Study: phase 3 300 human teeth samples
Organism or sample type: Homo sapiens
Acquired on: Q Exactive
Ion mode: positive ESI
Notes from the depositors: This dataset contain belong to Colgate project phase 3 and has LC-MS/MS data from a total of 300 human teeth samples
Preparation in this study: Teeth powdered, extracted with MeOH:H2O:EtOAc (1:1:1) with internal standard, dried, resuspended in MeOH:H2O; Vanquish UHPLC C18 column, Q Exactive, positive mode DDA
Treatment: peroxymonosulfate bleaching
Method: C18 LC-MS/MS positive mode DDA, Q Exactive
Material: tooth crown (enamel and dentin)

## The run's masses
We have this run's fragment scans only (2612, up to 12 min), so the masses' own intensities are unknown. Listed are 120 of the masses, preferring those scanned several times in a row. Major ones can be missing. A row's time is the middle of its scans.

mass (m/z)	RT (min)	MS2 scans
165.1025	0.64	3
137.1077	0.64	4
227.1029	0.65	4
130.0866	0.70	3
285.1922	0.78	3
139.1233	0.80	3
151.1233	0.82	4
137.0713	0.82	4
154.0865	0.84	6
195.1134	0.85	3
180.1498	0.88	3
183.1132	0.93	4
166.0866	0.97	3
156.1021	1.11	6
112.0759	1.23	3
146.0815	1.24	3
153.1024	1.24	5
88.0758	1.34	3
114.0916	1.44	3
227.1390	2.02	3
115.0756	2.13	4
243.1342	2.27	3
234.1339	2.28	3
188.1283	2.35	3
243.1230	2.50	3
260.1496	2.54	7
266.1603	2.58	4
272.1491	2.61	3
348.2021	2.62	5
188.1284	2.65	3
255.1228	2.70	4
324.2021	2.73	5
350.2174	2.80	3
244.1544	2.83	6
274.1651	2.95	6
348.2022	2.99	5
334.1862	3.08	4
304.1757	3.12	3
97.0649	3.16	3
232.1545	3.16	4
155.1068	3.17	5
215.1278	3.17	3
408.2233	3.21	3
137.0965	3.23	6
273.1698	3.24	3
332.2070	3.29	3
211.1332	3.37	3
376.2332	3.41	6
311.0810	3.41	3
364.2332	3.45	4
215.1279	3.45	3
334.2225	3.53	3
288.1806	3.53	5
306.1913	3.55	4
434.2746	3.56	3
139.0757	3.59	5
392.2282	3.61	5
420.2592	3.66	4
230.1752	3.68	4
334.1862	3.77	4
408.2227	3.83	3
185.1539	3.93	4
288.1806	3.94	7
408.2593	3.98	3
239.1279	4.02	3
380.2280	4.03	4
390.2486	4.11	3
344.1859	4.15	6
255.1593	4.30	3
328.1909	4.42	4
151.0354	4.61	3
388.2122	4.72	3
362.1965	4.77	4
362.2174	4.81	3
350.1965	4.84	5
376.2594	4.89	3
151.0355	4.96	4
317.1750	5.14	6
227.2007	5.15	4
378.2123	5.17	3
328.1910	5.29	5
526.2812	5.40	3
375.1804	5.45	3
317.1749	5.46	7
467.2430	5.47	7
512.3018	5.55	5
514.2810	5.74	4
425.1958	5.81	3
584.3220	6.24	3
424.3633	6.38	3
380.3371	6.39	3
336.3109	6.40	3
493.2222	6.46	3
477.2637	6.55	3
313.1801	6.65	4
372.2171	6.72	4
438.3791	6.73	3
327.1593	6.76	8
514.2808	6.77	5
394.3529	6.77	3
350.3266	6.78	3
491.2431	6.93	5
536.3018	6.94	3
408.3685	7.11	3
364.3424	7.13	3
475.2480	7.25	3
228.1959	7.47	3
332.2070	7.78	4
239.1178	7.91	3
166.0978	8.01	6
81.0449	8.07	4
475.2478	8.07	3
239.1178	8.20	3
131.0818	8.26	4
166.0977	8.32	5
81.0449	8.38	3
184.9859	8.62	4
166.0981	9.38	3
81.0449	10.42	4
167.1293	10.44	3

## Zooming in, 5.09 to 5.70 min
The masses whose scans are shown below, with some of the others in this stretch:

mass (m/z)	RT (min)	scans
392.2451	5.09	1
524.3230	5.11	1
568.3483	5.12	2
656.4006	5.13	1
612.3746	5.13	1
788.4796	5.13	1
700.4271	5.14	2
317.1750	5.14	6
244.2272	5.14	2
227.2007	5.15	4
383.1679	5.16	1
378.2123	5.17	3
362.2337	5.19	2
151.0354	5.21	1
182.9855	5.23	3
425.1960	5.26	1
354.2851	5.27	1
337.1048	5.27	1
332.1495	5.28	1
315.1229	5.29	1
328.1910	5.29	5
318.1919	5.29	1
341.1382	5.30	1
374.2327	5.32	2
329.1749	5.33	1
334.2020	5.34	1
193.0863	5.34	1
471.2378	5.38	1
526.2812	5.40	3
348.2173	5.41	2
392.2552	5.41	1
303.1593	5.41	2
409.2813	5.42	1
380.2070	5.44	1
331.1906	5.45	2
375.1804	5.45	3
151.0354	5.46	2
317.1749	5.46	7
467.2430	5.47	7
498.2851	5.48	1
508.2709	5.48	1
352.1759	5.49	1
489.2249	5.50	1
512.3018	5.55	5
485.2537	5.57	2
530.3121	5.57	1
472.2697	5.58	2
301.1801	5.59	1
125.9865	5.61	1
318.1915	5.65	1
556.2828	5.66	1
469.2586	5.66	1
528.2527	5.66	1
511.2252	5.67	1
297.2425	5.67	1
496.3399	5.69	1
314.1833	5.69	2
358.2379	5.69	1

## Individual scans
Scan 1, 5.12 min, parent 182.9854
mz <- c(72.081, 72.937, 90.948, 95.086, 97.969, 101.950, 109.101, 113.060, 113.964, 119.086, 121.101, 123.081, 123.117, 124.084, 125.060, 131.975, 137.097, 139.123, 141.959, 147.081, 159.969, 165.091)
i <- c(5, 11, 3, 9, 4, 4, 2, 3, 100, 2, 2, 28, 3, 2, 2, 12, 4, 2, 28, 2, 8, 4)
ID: Likely inorganic or metal-containing ion.

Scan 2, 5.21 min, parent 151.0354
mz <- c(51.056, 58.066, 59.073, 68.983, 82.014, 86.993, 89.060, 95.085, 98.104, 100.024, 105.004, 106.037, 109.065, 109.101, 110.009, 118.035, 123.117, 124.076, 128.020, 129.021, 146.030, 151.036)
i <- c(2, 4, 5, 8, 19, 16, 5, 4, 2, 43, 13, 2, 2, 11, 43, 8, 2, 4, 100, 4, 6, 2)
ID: Likely magnesium adduct ion: MgC5H7N2O2+.

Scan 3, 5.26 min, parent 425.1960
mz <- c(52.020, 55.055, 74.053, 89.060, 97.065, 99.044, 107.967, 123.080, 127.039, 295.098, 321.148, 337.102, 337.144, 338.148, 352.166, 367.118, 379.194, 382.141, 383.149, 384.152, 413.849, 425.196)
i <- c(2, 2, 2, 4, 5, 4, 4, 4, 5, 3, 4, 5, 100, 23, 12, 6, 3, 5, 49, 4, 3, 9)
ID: Precursor loses C3H6 to 383.149. Best ion formula, uncertain: C25H29O6+.

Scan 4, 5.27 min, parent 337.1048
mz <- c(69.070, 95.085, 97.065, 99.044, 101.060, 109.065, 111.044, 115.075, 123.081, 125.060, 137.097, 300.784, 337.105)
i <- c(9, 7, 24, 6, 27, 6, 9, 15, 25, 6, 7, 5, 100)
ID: Best ion formula, uncertain: C18H18NaO5+. A better scan would help confirm this.
Candidates for C18H18O5 [M+Na]+, with the chance of each:
[1-(4-methoxyphenyl)-1-oxopropan-2-yl] 2-phenoxyacetate, COc1ccc(C(=O)C(C)OC(=O)COc2ccccc2)cc1 (12%)
4-[(E)-2-(3,4,5-trimethoxyphenyl)ethenyl]benzoic acid, COc1cc(C=Cc2ccc(C(=O)O)cc2)cc(OC)c1OC (4%)
O=C(O)CC1COc2cc(OCCOc3ccccc3)ccc21 (4%)
not listed (80%)

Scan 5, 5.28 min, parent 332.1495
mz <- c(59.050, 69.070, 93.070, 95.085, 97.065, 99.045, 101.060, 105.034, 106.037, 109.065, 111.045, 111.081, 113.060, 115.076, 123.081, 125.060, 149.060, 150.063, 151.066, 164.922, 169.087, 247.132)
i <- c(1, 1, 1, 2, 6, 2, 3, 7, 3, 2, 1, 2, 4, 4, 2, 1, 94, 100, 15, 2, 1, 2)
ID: The ion is C18H22NO5+. Some main peaks are unassigned, so the spectrum may be mixed.

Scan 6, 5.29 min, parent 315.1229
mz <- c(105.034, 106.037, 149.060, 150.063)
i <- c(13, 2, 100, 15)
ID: [M+H]+ of C18H18O5, probably Diethylene glycol dibenzoate, O=C(OCCOCCOC(=O)c1ccccc1)c1ccccc1.
Candidates for C18H18O5 [M+H]+, with the chance of each:
Diethylene glycol dibenzoate, O=C(OCCOCCOC(=O)c1ccccc1)c1ccccc1 (84%)
not listed (16%)

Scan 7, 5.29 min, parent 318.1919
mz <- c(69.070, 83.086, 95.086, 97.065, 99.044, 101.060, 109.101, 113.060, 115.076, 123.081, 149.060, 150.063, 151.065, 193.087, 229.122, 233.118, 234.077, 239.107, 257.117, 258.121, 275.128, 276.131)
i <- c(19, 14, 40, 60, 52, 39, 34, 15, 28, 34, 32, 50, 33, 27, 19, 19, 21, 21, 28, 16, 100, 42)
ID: Ion C15H28NO6+, likely [M+NH4]+ of C15H24O6; structure open. A better scan would help confirm this.

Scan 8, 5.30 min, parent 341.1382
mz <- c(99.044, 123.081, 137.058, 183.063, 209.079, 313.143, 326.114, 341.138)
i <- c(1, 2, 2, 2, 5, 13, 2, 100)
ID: Precursor loses CO to 313.143. Best ion formula, uncertain: C20H21O5+.
Candidates for C20H20O5 [M+H]+, with the chance of each:
Garveatin E, CCC1=C(C)C(=O)c2cc3c(c(O)c2C1=O)C(=O)C(C)=C(O)C3(C)C (9%)
CC1=C(C)C2=CC(=O)c3c(O)c4c(c(O)c3C2(C)CC1=O)OCC4C (5%)
CC1=C(C=O)CCC2(C)C1=CC(=O)c1c(O)c3c(c(O)c12)OC(C)C3 (3%)
COC1=C(C)C(=O)C(C)(C)C(=O)C1=C1C=Cc2c(OC)cccc2O1 (3%)
CC1=C(C=O)CCC2(C)C1=CC(=O)c1c(O)c3c(c(O)c12)OCC3C (3%)
not listed (77%)

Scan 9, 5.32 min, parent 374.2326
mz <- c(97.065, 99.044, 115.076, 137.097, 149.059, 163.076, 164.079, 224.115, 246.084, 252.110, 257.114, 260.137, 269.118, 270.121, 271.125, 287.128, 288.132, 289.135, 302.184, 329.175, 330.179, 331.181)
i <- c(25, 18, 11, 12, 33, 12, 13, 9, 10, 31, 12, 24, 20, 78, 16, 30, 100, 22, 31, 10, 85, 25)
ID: By mass alone: 137.097 C9H13O+, 115.076 C6H11O2+, 99.044 C5H7O2+, 97.065 C6H9O+. No formula scored well. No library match.

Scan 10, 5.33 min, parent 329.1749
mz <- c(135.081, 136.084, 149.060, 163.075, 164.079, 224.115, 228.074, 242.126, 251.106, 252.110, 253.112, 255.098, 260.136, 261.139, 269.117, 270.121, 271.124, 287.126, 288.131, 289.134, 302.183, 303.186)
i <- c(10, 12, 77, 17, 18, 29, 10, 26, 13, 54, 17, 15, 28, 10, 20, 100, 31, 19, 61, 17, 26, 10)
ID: Best ion formula, uncertain: C20H25O4+. Some main peaks are unassigned, so the spectrum may be mixed.

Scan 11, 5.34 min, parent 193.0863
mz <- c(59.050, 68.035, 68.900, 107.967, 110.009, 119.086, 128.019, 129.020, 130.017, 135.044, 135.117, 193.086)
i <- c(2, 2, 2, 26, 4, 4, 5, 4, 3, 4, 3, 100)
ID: Precursor loses C2H2O3 to 119.086. Best ion formula, uncertain: C11H13O3+. Possibly formed in the source.

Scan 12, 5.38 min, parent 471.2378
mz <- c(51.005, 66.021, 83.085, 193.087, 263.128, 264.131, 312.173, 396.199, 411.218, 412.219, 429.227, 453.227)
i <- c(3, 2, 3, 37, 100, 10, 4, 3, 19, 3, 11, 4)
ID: Precursor loses C2H2O to 429.227, C2H4O2 to 411.218. Best ion formula, uncertain: C27H35O7+.

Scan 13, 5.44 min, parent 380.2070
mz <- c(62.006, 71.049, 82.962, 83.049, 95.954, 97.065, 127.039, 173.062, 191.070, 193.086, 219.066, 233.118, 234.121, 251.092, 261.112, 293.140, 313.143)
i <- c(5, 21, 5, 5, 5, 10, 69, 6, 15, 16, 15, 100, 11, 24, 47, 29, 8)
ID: Ion C20H30NO6+, likely [M+NH4]+ of C20H26O6; structure open.

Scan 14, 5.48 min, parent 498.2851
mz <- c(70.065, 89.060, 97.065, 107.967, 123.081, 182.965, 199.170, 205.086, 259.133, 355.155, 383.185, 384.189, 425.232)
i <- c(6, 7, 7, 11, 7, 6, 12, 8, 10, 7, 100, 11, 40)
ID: Best ion formula, uncertain: C29H40NO6+.

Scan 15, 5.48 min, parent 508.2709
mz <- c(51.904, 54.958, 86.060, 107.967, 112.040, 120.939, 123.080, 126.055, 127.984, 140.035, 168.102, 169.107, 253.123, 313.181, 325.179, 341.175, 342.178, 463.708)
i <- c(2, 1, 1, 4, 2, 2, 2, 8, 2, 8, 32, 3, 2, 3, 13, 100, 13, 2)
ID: Best ion formula, uncertain: C30H38NO6+. This ion alone may not settle the call.

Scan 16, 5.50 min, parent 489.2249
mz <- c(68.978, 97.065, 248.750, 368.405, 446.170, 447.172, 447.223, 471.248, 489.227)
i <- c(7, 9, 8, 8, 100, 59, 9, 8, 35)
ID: Ion C28H34NaO6+, likely [M+Na]+ of C28H34O6; structure open. This ion alone may not settle the call.

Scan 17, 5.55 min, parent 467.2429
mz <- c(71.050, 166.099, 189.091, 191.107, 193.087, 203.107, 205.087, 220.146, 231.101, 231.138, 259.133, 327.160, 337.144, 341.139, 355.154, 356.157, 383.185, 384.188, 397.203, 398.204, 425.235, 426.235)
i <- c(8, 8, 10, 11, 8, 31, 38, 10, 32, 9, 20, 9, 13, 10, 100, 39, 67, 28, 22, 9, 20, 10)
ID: Elutes with scan 16, and together they fit one molecule, C28H34O6, as [M+Na]+ there and [M+H]+ here. So this ion is probably C28H35O6+.

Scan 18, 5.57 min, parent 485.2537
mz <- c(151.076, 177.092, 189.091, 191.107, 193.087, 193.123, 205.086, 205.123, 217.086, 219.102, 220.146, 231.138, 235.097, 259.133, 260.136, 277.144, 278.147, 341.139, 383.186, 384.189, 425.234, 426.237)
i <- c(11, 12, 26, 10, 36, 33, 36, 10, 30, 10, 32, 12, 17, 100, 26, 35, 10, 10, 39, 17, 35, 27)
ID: Precursor loses C2H4O2 to 425.234. Ion C28H37O7+, likely [M+H]+ of C28H36O7; structure open.
Candidates for C28H36O7 [M+H]+, with the chance of each:
CCCc1c(OCCCOc2ccc(C(C)=O)c(OC)c2CCC)ccc2c1OC(C(=O)O)CC2 (39%)
not listed (61%)

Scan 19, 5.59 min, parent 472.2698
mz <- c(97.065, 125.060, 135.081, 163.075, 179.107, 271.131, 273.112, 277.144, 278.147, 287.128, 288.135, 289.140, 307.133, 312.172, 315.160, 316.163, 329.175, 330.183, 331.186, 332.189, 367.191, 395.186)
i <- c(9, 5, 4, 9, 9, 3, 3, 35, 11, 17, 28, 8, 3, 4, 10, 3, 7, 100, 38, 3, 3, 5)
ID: Best ion formula, uncertain: C27H38NO6+.

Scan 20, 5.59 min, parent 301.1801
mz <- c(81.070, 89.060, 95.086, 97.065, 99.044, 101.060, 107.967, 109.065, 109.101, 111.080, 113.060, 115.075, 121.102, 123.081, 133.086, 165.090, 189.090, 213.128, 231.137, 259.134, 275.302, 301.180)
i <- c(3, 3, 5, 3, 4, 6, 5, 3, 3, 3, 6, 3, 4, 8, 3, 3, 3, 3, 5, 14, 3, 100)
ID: Precursor loses C3H6 to 259.134. Ion C19H25O3+, likely [M+H]+ of C19H24O3; structure open.
Candidates for C19H24O3 [M+H]+, with the chance of each:
Cc1coc2c1C(OC(=O)C(C)C)C1(C)C(=C2)C=CCC1C (in silico) (15%)
Sageone, CC(C)c1cc2c(c(O)c1O)C1=C(CC2)C(C)(C)CCC1=O (4%)
Cc1coc2c1C(C(=O)C(C)C)C1(C)C(=CCCC1C)C2=O (3%)
not listed (78%)

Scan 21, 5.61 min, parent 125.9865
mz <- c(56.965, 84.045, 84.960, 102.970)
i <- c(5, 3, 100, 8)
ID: Likely calcium adduct ion: CaC3H4NO2+.

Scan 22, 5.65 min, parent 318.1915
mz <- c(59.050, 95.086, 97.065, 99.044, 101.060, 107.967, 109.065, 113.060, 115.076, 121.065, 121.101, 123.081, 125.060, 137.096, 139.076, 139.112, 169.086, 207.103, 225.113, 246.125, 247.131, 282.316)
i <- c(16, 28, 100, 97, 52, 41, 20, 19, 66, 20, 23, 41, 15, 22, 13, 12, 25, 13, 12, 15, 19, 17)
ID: Ion C15H28NO6+, likely [M+NH4]+ of C15H24O6; structure open.
Candidates for C15H24O6 [M+NH4]+, with the chance of each:
CC=COC1C(C2COC(C)(C)O2)OC2OC(C)(C)OC21 (11%)
not listed (89%)

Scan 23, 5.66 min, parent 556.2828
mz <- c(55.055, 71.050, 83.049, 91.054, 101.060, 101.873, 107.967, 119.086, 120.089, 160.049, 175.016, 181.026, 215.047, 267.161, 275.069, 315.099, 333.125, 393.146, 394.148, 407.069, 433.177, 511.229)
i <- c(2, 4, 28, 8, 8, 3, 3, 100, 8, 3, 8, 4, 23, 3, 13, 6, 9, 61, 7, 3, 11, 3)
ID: By mass alone: 119.086 C9H11+, 101.060 C5H9O2+, 91.054 C7H7+, 83.049 C5H7O+. No formula scored well. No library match.

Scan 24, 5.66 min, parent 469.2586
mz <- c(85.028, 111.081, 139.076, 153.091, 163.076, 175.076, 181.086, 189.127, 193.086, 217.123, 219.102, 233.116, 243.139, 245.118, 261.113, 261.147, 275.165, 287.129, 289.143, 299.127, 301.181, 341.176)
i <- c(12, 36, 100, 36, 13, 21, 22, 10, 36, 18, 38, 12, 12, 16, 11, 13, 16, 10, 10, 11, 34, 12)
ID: Best ion formula, uncertain: C28H37O6+. A better scan would help confirm this.

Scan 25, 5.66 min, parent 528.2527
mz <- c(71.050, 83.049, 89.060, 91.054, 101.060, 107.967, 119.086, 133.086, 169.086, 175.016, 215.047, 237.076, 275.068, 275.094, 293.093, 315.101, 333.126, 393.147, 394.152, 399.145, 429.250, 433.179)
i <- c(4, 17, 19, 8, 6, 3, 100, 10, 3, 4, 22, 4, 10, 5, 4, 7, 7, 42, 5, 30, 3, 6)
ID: By mass alone: 133.086 C6H13O3+, 119.086 C9H11+, 91.054 C7H7+, 89.060 C4H9O2+, 83.049 C5H7O+. Possible markers: 89.060 (polyethylene glycol unit). No formula scored well. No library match.

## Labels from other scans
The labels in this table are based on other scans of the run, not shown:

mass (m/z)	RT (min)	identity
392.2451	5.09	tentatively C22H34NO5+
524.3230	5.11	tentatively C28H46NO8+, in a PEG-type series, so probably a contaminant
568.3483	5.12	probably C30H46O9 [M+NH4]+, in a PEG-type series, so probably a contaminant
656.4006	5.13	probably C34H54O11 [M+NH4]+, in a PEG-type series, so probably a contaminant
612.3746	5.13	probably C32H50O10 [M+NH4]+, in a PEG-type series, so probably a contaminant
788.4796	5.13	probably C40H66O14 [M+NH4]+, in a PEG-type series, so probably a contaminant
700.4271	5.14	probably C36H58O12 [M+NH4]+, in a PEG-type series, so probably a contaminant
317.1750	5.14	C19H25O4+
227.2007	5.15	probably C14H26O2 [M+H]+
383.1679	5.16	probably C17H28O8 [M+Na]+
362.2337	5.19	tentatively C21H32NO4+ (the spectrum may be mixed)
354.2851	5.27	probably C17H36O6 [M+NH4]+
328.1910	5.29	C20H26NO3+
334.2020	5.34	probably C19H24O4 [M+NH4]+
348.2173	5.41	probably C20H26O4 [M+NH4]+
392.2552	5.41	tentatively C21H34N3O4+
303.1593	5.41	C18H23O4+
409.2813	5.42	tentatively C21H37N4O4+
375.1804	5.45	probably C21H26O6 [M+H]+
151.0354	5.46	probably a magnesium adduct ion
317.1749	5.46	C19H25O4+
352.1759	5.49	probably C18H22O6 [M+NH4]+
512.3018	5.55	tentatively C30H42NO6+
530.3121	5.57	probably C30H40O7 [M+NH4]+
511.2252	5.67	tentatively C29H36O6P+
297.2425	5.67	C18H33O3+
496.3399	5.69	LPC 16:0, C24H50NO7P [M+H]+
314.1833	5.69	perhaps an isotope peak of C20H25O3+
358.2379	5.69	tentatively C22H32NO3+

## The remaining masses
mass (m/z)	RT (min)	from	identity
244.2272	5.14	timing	probably [M+NH4]+ of the molecule that gives 227.2007 (C14H26O2)
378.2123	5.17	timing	probably [M+NH4]+ of the molecule that gives 383.1679 (C17H28O8)
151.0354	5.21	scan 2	probably a magnesium adduct ion
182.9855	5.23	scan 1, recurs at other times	probably an inorganic or metal-containing ion (perhaps background, or a peak's tail)
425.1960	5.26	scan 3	tentatively C25H29O6+
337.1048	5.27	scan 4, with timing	probably [M+Na]+ of the molecule that gives 315.1229 (likely Diethylene glycol dibenzoate), usually a lab contaminant
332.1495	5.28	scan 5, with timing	probably [M+NH4]+ of the molecule that gives 315.1229 (likely Diethylene glycol dibenzoate), usually a lab contaminant
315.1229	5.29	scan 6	likely Diethylene glycol dibenzoate, C18H18O5 [M+H]+, usually a lab contaminant
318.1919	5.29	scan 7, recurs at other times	probably C15H24O6 [M+NH4]+ (perhaps background, or a peak's tail)
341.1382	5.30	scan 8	tentatively C20H21O5+
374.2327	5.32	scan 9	unknown
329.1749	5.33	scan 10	tentatively C20H25O4+ (the spectrum may be mixed)
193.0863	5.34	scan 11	tentatively C11H13O3+
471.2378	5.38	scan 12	tentatively C27H35O7+
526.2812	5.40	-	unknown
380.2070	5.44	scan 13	probably C20H26O6 [M+NH4]+
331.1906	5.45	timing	probably [M+H]+ of the molecule that gives 348.2173 (C20H26O4)
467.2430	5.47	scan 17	probably C28H34O6 [M+H]+
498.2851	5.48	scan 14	tentatively C29H40NO6+
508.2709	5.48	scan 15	tentatively C30H38NO6+
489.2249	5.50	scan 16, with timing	probably [M+Na]+ of the molecule that gives 467.2430 (C28H34O6)
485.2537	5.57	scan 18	probably C28H36O7 [M+H]+
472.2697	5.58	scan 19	tentatively C27H38NO6+
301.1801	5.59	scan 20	probably C19H24O3 [M+H]+
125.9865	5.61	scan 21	probably a calcium adduct ion
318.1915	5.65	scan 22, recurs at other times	probably C15H24O6 [M+NH4]+ (perhaps background, or a peak's tail)
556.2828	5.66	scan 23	unknown
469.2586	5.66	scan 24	tentatively C28H37O6+
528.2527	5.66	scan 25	unknown

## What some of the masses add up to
- At 5.15 min, 2 masses probably come from one molecule, C14H26O2: 227.2007 [M+H]+ and 244.2272 [M+NH4]+.
- At 5.16 min, 2 masses probably come from one molecule, C17H28O8: 383.1679 [M+Na]+ and 378.2123 [M+NH4]+.
- At 5.29 min, 3 masses probably come from one molecule, likely Diethylene glycol dibenzoate (C18H18O5), usually a lab contaminant: 315.1229 [M+H]+, 337.1048 [M+Na]+ and 332.1495 [M+NH4]+.
- At 5.41 min, 2 masses probably come from one molecule, C20H26O4: 348.2173 [M+NH4]+ and 331.1906 [M+H]+.
- At 5.47 min, 2 masses probably come from one molecule, C28H34O6: 467.2430 [M+H]+ and 489.2249 [M+Na]+.